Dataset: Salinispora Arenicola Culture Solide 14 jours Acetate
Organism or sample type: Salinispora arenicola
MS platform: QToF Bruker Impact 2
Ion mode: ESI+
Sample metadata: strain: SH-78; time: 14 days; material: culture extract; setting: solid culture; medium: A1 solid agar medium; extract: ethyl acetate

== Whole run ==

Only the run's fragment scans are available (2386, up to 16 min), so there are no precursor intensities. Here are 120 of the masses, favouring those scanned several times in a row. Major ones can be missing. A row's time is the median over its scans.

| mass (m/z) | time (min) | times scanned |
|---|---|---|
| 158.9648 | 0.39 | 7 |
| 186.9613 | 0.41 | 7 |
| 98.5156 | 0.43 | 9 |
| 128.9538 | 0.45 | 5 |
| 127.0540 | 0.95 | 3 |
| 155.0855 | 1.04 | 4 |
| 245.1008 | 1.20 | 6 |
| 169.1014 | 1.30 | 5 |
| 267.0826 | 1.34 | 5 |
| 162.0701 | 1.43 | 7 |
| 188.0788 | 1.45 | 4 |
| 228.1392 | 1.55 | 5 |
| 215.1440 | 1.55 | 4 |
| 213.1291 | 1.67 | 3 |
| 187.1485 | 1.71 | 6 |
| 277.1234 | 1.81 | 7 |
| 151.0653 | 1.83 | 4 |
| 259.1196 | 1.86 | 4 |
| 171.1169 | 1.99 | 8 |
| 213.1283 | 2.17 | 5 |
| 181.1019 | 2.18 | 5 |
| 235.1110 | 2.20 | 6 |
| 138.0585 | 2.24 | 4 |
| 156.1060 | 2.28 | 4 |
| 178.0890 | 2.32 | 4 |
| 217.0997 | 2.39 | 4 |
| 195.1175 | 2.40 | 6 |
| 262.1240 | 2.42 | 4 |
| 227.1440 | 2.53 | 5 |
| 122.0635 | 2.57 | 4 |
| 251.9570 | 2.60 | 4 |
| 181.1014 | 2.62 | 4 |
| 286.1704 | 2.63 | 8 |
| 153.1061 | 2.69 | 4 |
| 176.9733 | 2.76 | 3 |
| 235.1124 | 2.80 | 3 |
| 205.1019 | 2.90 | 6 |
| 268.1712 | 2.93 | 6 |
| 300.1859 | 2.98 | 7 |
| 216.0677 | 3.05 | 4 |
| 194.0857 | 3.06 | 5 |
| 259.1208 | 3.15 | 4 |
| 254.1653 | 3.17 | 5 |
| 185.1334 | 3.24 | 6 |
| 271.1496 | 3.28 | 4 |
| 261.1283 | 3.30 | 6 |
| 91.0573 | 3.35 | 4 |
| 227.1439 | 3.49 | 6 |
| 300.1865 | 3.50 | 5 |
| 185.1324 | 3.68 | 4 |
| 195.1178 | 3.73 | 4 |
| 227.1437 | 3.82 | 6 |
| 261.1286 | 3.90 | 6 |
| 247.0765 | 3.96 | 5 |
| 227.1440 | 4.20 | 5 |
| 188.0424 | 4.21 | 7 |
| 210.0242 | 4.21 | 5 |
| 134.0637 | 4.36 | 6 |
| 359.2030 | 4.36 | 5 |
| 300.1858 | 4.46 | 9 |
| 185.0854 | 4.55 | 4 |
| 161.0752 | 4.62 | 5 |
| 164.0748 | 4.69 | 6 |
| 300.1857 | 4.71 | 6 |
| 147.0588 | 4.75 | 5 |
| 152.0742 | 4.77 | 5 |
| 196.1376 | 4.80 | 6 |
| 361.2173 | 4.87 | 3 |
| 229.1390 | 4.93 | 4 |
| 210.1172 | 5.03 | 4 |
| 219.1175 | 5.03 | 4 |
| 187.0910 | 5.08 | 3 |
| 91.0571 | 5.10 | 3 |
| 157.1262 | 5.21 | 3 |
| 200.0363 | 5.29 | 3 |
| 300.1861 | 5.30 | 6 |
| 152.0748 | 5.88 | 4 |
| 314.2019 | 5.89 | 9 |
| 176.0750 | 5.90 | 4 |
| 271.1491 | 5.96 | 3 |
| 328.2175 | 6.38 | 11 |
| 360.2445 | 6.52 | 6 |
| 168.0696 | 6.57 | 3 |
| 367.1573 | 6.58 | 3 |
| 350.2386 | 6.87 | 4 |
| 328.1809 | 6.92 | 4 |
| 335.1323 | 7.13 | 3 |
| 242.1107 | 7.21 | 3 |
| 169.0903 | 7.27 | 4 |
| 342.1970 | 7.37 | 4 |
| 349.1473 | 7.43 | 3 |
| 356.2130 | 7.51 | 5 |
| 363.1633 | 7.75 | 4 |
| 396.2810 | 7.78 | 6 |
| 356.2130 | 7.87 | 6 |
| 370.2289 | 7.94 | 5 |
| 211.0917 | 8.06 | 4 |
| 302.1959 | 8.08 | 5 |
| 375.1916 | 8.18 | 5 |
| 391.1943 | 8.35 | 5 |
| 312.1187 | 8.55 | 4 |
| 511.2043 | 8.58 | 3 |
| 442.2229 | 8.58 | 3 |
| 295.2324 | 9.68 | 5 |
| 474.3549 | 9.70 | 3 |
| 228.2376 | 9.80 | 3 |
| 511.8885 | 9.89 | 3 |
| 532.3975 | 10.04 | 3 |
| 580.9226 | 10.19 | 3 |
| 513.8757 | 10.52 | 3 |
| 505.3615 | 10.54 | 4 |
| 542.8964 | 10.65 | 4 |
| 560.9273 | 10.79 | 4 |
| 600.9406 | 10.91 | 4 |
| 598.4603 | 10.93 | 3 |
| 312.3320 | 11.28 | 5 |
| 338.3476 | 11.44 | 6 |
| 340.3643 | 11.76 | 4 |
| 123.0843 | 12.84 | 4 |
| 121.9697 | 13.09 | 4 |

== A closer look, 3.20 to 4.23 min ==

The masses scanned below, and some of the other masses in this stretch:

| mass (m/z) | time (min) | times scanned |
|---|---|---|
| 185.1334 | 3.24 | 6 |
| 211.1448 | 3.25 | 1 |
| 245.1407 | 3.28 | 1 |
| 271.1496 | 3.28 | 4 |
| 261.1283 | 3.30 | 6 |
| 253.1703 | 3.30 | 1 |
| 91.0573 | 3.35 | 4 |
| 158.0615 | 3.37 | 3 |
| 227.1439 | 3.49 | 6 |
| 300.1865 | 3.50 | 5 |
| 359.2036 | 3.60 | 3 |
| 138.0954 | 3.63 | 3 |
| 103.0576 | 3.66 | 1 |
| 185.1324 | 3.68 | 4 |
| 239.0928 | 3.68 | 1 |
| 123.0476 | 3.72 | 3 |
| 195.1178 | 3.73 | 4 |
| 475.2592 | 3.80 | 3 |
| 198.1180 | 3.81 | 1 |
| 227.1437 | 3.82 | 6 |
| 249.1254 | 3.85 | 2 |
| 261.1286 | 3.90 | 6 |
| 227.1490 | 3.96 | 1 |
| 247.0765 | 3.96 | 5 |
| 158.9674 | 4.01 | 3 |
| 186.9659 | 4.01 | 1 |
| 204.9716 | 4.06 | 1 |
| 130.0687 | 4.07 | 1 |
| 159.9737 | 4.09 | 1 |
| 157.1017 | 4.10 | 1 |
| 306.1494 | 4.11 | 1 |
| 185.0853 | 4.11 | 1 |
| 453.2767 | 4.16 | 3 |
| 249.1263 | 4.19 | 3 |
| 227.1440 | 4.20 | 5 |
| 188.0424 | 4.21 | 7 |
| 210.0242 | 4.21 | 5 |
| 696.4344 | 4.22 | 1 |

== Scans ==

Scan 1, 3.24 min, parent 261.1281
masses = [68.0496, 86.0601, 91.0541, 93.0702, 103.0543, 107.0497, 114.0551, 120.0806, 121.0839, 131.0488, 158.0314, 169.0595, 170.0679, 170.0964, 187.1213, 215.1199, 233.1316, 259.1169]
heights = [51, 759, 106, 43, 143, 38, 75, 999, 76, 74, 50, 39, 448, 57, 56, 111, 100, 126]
Best ion formula, uncertain: C14H17N2O3+. Estimated probability 0.88. Likely class: Carboxylic acids and derivatives. A better scan would help confirm this.
Annotated peaks: 68.0496 C4H6N+ | 86.0601 C4H8NO+ | 91.0541 C7H7+ | 93.0702 C7H9+ | 103.0543 C8H7+ | 114.0551 C5H8NO2+ | 120.0806 C8H10N+ | 131.0488 C9H7O+ | 170.0679 C7H10N2O3+• | 170.0964 C12H12N+ (C2H5NO3 lost)

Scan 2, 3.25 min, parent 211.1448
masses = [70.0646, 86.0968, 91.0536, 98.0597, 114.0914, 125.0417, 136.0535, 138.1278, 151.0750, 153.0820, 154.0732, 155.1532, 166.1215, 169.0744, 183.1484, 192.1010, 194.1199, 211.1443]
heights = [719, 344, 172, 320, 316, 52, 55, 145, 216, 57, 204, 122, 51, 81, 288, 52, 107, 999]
Likely Cyclo(proline-leucine), CC(C)CC1NC(=O)C2CCCN2C1=O or a close isomer (C11H18N2O2, [M+H]+). Estimated probability 0.81. Likely class: Carboxylic acids and derivatives.
Annotated peaks: 70.0646 C4H8N+ | 86.0968 C5H12N+ | 91.0536 C7H7+ | 98.0597 C5H8NO+ | 114.0914 C6H12NO+ (C5H7NO lost) | 138.1278 C9H16N+ (C2H3NO2 lost) | 151.0750 C9H11O2+ (C2H8N2 lost) | 154.0732 C7H10N2O2+• | 155.1532 C9H19N2+ (C2O2 lost) | 166.1215 C10H16NO+ (CH3NO lost) | 183.1484 C10H19N2O+ (CO lost) | 211.1443 C11H19N2O2+ (precursor)

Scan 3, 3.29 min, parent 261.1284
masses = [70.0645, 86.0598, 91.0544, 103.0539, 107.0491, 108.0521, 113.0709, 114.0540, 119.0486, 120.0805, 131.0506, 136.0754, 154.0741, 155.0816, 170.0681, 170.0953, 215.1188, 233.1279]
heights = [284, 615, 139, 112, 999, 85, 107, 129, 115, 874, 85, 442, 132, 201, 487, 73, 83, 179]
Best ion formula, uncertain: C14H17N2O3+. A better scan would help confirm this. Estimated probability 0.81.
Annotated peaks: 70.0645 C4H8N+ | 86.0598 C4H8NO+ | 91.0544 C7H7+ | 103.0539 C8H7+ | 107.0491 C7H7O+ | 113.0709 C5H9N2O+ | 114.0540 C5H8NO2+ | 119.0486 C8H7O+ | 120.0805 C8H10N+ | 136.0754 C8H10NO+ | 154.0741 C7H10N2O2+• | 155.0816 C7H11N2O2+ | 170.0681 C7H10N2O3+• | 170.0953 C12H12N+ (C2H5NO3 lost) | 215.1188 C13H15N2O+ (CH2O2 lost) | 233.1279 C13H17N2O2+ (CO lost)

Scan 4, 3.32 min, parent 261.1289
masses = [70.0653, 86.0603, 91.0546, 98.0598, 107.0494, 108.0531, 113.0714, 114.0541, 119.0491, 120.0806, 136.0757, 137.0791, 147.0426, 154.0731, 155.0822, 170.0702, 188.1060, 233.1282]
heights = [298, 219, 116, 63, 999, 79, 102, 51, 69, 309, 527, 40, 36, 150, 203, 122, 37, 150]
Tentatively cyclo(tyrosyl-prolyl), O=C1NC(Cc2ccc(O)cc2)C(=O)N2CCCC12 or a related isomer (C14H16N2O3, [M+H]+). A better scan would help confirm this. Estimated probability 0.62.
Annotated peaks: 70.0653 C4H8N+ | 86.0603 C4H8NO+ | 91.0546 C7H7+ | 98.0598 C5H8NO+ | 107.0494 C7H7O+ | 113.0714 C5H9N2O+ | 114.0541 C5H8NO2+ | 119.0491 C8H7O+ | 120.0806 C8H10N+ | 136.0757 C8H10NO+ | 154.0731 C7H10N2O2+• | 155.0822 C7H11N2O2+ | 233.1282 C13H17N2O2+ (CO lost)

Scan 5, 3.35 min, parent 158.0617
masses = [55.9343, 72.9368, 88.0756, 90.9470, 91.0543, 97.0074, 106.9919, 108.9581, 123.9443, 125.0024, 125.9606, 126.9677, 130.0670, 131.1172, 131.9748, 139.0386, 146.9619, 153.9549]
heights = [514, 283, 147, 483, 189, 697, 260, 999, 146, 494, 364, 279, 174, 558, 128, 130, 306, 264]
Best ion formula, uncertain: C10H8NO+. The call may need more than this one scan. Some main peaks are unassigned, so the spectrum may be mixed.

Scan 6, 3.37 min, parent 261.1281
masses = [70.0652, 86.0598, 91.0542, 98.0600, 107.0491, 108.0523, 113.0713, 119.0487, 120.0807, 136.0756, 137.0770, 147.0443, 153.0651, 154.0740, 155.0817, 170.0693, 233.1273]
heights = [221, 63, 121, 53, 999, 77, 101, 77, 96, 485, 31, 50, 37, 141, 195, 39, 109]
Likely cyclo(tyrosyl-prolyl), O=C1NC(Cc2ccc(O)cc2)C(=O)N2CCCC12 or a close isomer (C14H16N2O3, [M+H]+). Estimated probability 0.83. Likely class: Carboxylic acids and derivatives. A better scan would help confirm this.
Annotated peaks: 70.0652 C4H8N+ | 86.0598 C4H8NO+ | 91.0542 C7H7+ | 98.0600 C5H8NO+ | 107.0491 C7H7O+ | 113.0713 C5H9N2O+ | 119.0487 C8H7O+ | 120.0807 C8H10N+ | 136.0756 C8H10NO+ | 147.0443 C9H7O2+ | 154.0740 C7H10N2O2+• | 155.0817 C7H11N2O2+ | 233.1273 C13H17N2O2+ (CO lost)

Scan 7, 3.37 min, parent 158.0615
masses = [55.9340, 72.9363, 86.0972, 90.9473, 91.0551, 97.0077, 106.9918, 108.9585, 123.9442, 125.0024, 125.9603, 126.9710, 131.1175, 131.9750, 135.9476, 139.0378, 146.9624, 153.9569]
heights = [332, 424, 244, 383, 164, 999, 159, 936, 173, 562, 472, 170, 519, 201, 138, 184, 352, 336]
Best ion formula, uncertain: C10H8NO+. The call may need more than this one scan. Some main peaks are unassigned, so the spectrum may be mixed.

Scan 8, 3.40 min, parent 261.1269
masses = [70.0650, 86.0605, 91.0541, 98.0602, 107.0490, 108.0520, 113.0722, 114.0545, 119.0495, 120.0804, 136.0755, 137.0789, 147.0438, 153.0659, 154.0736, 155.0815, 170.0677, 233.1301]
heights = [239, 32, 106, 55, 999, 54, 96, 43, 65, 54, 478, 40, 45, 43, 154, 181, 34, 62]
Likely cyclo(tyrosyl-prolyl), O=C1NC(Cc2ccc(O)cc2)C(=O)N2CCCC12 or a close isomer (C14H16N2O3, [M+H]+). Estimated probability 0.88. Likely class: Carboxylic acids and derivatives.
Annotated peaks: 70.0650 C4H8N+ | 91.0541 C7H7+ | 98.0602 C5H8NO+ | 107.0490 C7H7O+ | 114.0545 C5H8NO2+ | 119.0495 C8H7O+ | 120.0804 C8H10N+ | 136.0755 C8H10NO+ | 147.0438 C9H7O2+ | 153.0659 C7H9N2O2+ | 154.0736 C7H10N2O2+• | 155.0815 C7H11N2O2+ | 233.1301 C13H17N2O2+ (CO lost)

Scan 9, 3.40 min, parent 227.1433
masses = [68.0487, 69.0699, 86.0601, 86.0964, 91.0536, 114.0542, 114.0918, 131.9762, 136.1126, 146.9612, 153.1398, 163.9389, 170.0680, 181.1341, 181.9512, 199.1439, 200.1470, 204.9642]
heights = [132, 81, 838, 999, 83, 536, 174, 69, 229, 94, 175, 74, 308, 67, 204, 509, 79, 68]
Likely formula C11H18N2O3 ([M+H]+, ion C11H19N2O3+). Estimated probability 0.83. Likely class: Carboxylic acids and derivatives.
Annotated peaks: 68.0487 C4H6N+ | 69.0699 C5H9+ | 86.0601 C4H8NO+ | 86.0964 C5H12N+ | 91.0536 C7H7+ | 114.0542 C5H8NO2+ | 114.0918 C6H12NO+ | 136.1126 C9H14N+ (C2H5NO3 lost) | 153.1398 C9H17N2+ (C2H2O3 lost) | 170.0680 C7H10N2O3+• | 181.1341 C10H17N2O+ (CH2O2 lost) | 199.1439 C10H19N2O2+ (CO lost)

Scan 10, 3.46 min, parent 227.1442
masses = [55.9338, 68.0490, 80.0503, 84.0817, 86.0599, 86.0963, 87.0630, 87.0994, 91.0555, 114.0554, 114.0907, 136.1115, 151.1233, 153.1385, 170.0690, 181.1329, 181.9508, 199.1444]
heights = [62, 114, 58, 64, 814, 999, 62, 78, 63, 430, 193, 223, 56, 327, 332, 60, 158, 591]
Likely formula C11H18N2O3 ([M+H]+, ion C11H19N2O3+). Estimated probability 0.83. Likely class: Carboxylic acids and derivatives.
Annotated peaks: 68.0490 C4H6N+ | 80.0503 C5H6N+ | 84.0817 C5H10N+ | 86.0599 C4H8NO+ | 86.0963 C5H12N+ | 114.0554 C5H8NO2+ | 114.0907 C6H12NO+ | 136.1115 C9H14N+ (C2H5NO3 lost) | 151.1233 C9H15N2+ (C2H4O3 lost) | 153.1385 C9H17N2+ (C2H2O3 lost) | 170.0690 C7H10N2O3+• | 181.1329 C10H17N2O+ (CH2O2 lost) | 199.1444 C10H19N2O2+ (CO lost)

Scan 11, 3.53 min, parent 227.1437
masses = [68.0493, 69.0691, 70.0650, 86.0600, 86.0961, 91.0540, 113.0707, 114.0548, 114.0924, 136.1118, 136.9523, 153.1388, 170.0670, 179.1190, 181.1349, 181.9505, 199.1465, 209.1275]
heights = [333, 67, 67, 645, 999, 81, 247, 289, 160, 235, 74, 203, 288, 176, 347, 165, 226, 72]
Likely formula C11H18N2O3 ([M+H]+, ion C11H19N2O3+). Estimated probability 0.81. Likely class: Carboxylic acids and derivatives.
Annotated peaks: 68.0493 C4H6N+ | 69.0691 C5H9+ | 70.0650 C4H8N+ | 86.0600 C4H8NO+ | 86.0961 C5H12N+ | 91.0540 C7H7+ | 113.0707 C5H9N2O+ | 114.0548 C5H8NO2+ | 114.0924 C6H12NO+ | 136.1118 C9H14N+ (C2H5NO3 lost) | 153.1388 C9H17N2+ (C2H2O3 lost) | 179.1190 C10H15N2O+ (CH4O2 lost) | 209.1275 C11H17N2O2+ (H2O lost)

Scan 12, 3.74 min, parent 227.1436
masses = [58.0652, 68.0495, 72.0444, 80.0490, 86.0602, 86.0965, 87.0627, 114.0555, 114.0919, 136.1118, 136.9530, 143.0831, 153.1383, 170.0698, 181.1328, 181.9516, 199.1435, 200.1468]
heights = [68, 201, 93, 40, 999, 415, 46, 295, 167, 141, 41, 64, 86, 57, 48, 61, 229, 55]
Likely formula C11H18N2O3 ([M+H]+, ion C11H19N2O3+). Estimated probability 0.85. Likely class: Carboxylic acids and derivatives.
Annotated peaks: 58.0652 C3H8N+ | 68.0495 C4H6N+ | 72.0444 C3H6NO+ | 80.0490 C5H6N+ | 86.0602 C4H8NO+ | 86.0965 C5H12N+ | 114.0555 C5H8NO2+ | 114.0919 C6H12NO+ | 136.1118 C9H14N+ (C2H5NO3 lost) | 153.1383 C9H17N2+ (C2H2O3 lost) | 181.1328 C10H17N2O+ (CH2O2 lost) | 199.1435 C10H19N2O2+ (CO lost)

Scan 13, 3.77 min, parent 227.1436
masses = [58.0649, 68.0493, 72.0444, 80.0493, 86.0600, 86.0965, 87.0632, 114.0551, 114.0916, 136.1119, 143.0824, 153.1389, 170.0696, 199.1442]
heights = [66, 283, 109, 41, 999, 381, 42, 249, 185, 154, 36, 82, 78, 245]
Likely formula C11H18N2O3 ([M+H]+, ion C11H19N2O3+). Estimated probability 0.85. Likely class: Carboxylic acids and derivatives.
Annotated peaks: 58.0649 C3H8N+ | 68.0493 C4H6N+ | 72.0444 C3H6NO+ | 80.0493 C5H6N+ | 86.0600 C4H8NO+ | 86.0965 C5H12N+ | 114.0551 C5H8NO2+ | 114.0916 C6H12NO+ | 136.1119 C9H14N+ (C2H5NO3 lost) | 153.1389 C9H17N2+ (C2H2O3 lost) | 199.1442 C10H19N2O2+ (CO lost)

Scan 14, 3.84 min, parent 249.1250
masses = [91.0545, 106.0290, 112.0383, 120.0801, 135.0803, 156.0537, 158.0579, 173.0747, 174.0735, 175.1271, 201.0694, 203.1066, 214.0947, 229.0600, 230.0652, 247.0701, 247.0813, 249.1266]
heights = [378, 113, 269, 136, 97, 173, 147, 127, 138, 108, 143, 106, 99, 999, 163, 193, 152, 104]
Comes out with scan 12, and the two masses fit one molecule, C11H18N2O3, as [M+H]+ there and [M+Na]+ here. So this ion is probably C11H18N2NaO3+.

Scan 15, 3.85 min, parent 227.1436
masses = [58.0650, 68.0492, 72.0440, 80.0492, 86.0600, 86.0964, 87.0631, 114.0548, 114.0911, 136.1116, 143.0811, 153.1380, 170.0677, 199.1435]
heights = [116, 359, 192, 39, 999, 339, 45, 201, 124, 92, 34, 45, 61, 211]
Likely formula C11H18N2O3 ([M+H]+, ion C11H19N2O3+). Estimated probability 0.85. Likely class: Carboxylic acids and derivatives.
Annotated peaks: 58.0650 C3H8N+ | 68.0492 C4H6N+ | 72.0440 C3H6NO+ | 86.0600 C4H8NO+ | 86.0964 C5H12N+ | 114.0548 C5H8NO2+ | 114.0911 C6H12NO+ | 136.1116 C9H14N+ (C2H5NO3 lost) | 153.1380 C9H17N2+ (C2H2O3 lost) | 199.1435 C10H19N2O2+ (CO lost)

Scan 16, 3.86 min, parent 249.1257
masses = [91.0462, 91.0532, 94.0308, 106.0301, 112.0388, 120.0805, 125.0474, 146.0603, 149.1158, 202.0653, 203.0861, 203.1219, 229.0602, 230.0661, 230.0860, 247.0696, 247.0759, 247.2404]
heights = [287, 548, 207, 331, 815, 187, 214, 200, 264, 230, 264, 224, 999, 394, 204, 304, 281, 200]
Appears at about the same time as scan 12, and the two masses fit one molecule, C11H18N2O3, as [M+H]+ there and [M+Na]+ here. That would make the ion C11H18N2NaO3+.

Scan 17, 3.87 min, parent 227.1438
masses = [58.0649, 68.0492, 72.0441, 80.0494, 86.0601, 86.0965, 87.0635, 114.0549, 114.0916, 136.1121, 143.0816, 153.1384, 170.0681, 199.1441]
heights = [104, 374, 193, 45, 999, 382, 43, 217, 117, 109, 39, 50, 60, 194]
Likely formula C11H18N2O3 ([M+H]+, ion C11H19N2O3+). Estimated probability 0.85. Likely class: Carboxylic acids and derivatives.
Annotated peaks: 58.0649 C3H8N+ | 68.0492 C4H6N+ | 72.0441 C3H6NO+ | 80.0494 C5H6N+ | 86.0601 C4H8NO+ | 86.0965 C5H12N+ | 114.0549 C5H8NO2+ | 114.0916 C6H12NO+ | 136.1121 C9H14N+ (C2H5NO3 lost) | 153.1384 C9H17N2+ (C2H2O3 lost) | 199.1441 C10H19N2O2+ (CO lost)

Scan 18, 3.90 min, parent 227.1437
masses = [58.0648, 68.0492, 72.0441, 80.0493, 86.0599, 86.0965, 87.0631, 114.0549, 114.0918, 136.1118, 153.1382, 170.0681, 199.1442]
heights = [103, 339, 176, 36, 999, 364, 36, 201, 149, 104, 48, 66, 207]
Likely formula C11H18N2O3 ([M+H]+, ion C11H19N2O3+). A better scan would help confirm this. Estimated probability 0.77.
Annotated peaks: 58.0648 C3H8N+ | 68.0492 C4H6N+ | 72.0441 C3H6NO+ | 86.0599 C4H8NO+ | 86.0965 C5H12N+ | 114.0549 C5H8NO2+ | 114.0918 C6H12NO+ | 136.1118 C9H14N+ (C2H5NO3 lost) | 153.1382 C9H17N2+ (C2H2O3 lost) | 199.1442 C10H19N2O2+ (CO lost)

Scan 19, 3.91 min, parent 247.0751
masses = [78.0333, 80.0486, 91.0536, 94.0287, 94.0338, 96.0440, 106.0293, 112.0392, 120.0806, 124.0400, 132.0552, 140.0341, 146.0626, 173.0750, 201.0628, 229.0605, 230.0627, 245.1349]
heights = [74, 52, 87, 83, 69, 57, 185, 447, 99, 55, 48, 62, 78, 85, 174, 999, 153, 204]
Likely formula C12H10N2O4 ([M+H]+, ion C12H11N2O4+). Estimated probability 0.71.
Annotated peaks: 78.0333 C5H4N+ | 80.0486 C5H6N+ | 91.0536 C7H7+ | 94.0287 C5H4NO+ | 96.0440 C5H6NO+ | 106.0293 C6H4NO+ | 112.0392 C5H6NO2+ | 124.0400 C6H6NO2+ | 140.0341 C6H6NO3+ | 229.0605 C12H9N2O3+ (H2O lost)

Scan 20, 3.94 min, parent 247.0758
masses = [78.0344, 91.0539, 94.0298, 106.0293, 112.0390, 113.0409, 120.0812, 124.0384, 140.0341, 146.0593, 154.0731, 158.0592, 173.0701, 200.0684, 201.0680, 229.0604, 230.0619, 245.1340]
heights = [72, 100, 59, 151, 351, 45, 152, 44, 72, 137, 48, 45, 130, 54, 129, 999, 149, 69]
Likely formula C12H10N2O4 ([M+H]+, ion C12H11N2O4+). Estimated probability 0.71.
Annotated peaks: 78.0344 C5H4N+ | 91.0539 C7H7+ | 94.0298 C5H4NO+ | 106.0293 C6H4NO+ | 112.0390 C5H6NO2+ | 124.0384 C6H6NO2+ | 140.0341 C6H6NO3+ | 146.0593 C9H8NO+ | 158.0592 C10H8NO+ (C2H3NO3 lost) | 173.0701 C10H9N2O+ (C2H2O3 lost) | 229.0604 C12H9N2O3+ (H2O lost)

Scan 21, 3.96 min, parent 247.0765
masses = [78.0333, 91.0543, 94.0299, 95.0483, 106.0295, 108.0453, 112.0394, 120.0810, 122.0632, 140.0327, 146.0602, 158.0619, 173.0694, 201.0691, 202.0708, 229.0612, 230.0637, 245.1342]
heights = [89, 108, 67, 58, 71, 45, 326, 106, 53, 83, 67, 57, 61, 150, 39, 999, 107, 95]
Likely formula C12H10N2O4 ([M+H]+, ion C12H11N2O4+). Estimated probability 0.71.
Annotated peaks: 78.0333 C5H4N+ | 91.0543 C7H7+ | 94.0299 C5H4NO+ | 95.0483 C6H7O+ | 106.0295 C6H4NO+ | 108.0453 C6H6NO+ | 112.0394 C5H6NO2+ | 146.0602 C9H8NO+ | 229.0612 C12H9N2O3+ (H2O lost)

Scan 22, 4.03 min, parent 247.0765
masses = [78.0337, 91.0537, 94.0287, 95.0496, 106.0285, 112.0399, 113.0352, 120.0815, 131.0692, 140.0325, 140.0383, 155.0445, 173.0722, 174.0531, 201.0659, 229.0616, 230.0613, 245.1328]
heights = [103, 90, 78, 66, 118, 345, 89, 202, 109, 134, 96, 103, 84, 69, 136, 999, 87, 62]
Likely formula C12H10N2O4 ([M+H]+, ion C12H11N2O4+). Estimated probability 0.70.
Annotated peaks: 78.0337 C5H4N+ | 91.0537 C7H7+ | 94.0287 C5H4NO+ | 95.0496 C6H7O+ | 106.0285 C6H4NO+ | 112.0399 C5H6NO2+ | 113.0352 C4H5N2O2+ | 155.0445 C6H7N2O3+ (C6H4O lost) | 201.0659 C11H9N2O2+ (CH2O2 lost) | 229.0616 C12H9N2O3+ (H2O lost)

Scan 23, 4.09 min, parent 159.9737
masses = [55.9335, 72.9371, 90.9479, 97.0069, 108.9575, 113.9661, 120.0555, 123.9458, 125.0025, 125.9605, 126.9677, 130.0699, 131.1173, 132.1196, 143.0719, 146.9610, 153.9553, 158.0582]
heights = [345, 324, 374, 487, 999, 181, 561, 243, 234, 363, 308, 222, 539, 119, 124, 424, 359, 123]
Likely inorganic or metal-containing ion. Estimated probability 0.80.

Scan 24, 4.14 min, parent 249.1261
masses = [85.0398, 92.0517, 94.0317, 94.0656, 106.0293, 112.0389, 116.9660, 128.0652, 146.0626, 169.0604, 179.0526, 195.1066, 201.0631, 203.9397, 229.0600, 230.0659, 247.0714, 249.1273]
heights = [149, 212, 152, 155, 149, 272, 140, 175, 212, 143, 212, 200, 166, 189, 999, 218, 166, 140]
Ion formula C11H18N2NaO3+; adduct and structure open. Another ion of the same compound would help confirm this. Some main peaks are unassigned, so the spectrum may be mixed.

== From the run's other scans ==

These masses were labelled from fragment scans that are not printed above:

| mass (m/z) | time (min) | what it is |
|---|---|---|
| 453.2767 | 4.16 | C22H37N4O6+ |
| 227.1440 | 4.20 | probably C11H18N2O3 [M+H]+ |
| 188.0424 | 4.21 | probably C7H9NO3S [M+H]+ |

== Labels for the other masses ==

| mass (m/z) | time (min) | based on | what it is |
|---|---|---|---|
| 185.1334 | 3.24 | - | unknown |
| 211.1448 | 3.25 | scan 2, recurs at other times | likely Cyclo(proline-leucine) or an isomer, C11H18N2O2 [M+H]+ (perhaps background, or a peak's tail) |
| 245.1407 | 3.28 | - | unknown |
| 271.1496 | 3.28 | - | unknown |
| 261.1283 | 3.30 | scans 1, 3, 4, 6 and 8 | likely cyclo(tyrosyl-prolyl) or an isomer, C14H16N2O3 [M+H]+ |
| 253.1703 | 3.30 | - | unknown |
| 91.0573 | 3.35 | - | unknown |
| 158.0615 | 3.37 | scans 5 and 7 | tentatively C10H8NO+ (the spectrum may be mixed) |
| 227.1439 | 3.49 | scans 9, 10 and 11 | probably C11H18N2O3 [M+H]+ |
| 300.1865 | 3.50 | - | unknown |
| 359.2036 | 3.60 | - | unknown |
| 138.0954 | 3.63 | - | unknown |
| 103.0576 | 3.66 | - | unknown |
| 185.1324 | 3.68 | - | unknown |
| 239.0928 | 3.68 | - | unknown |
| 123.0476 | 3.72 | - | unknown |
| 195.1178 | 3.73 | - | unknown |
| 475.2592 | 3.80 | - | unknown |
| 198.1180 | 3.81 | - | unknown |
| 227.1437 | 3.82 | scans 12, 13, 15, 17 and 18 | probably C11H18N2O3 [M+H]+ |
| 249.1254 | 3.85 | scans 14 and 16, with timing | probably [M+Na]+ of the molecule that gives 227.1437 (C11H18N2O3) |
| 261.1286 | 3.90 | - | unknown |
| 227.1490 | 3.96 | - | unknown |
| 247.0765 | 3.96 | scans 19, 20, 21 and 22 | probably C12H10N2O4 [M+H]+ |
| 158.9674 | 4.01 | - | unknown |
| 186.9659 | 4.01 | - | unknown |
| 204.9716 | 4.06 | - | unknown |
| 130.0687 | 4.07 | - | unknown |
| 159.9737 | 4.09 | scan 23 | probably an inorganic or metal-containing ion |
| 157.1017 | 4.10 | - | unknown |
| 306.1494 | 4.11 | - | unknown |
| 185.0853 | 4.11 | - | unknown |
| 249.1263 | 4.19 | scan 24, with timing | probably [M+Na]+ of the molecule that gives 227.1440 (C11H18N2O3) |
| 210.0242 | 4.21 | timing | probably [M+Na]+ of the molecule that gives 188.0424 (C7H9NO3S) |
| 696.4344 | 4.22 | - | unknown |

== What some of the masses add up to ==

- At 3.82 min, 2 masses probably come from one molecule, C11H18N2O3: 227.1437 [M+H]+ and 249.1254 [M+Na]+.
- At 4.20 min, 2 masses probably come from one molecule, C11H18N2O3: 227.1440 [M+H]+ and 249.1263 [M+Na]+.
- At 4.21 min, 2 masses probably come from one molecule, C7H9NO3S: 188.0424 [M+H]+ and 210.0242 [M+Na]+.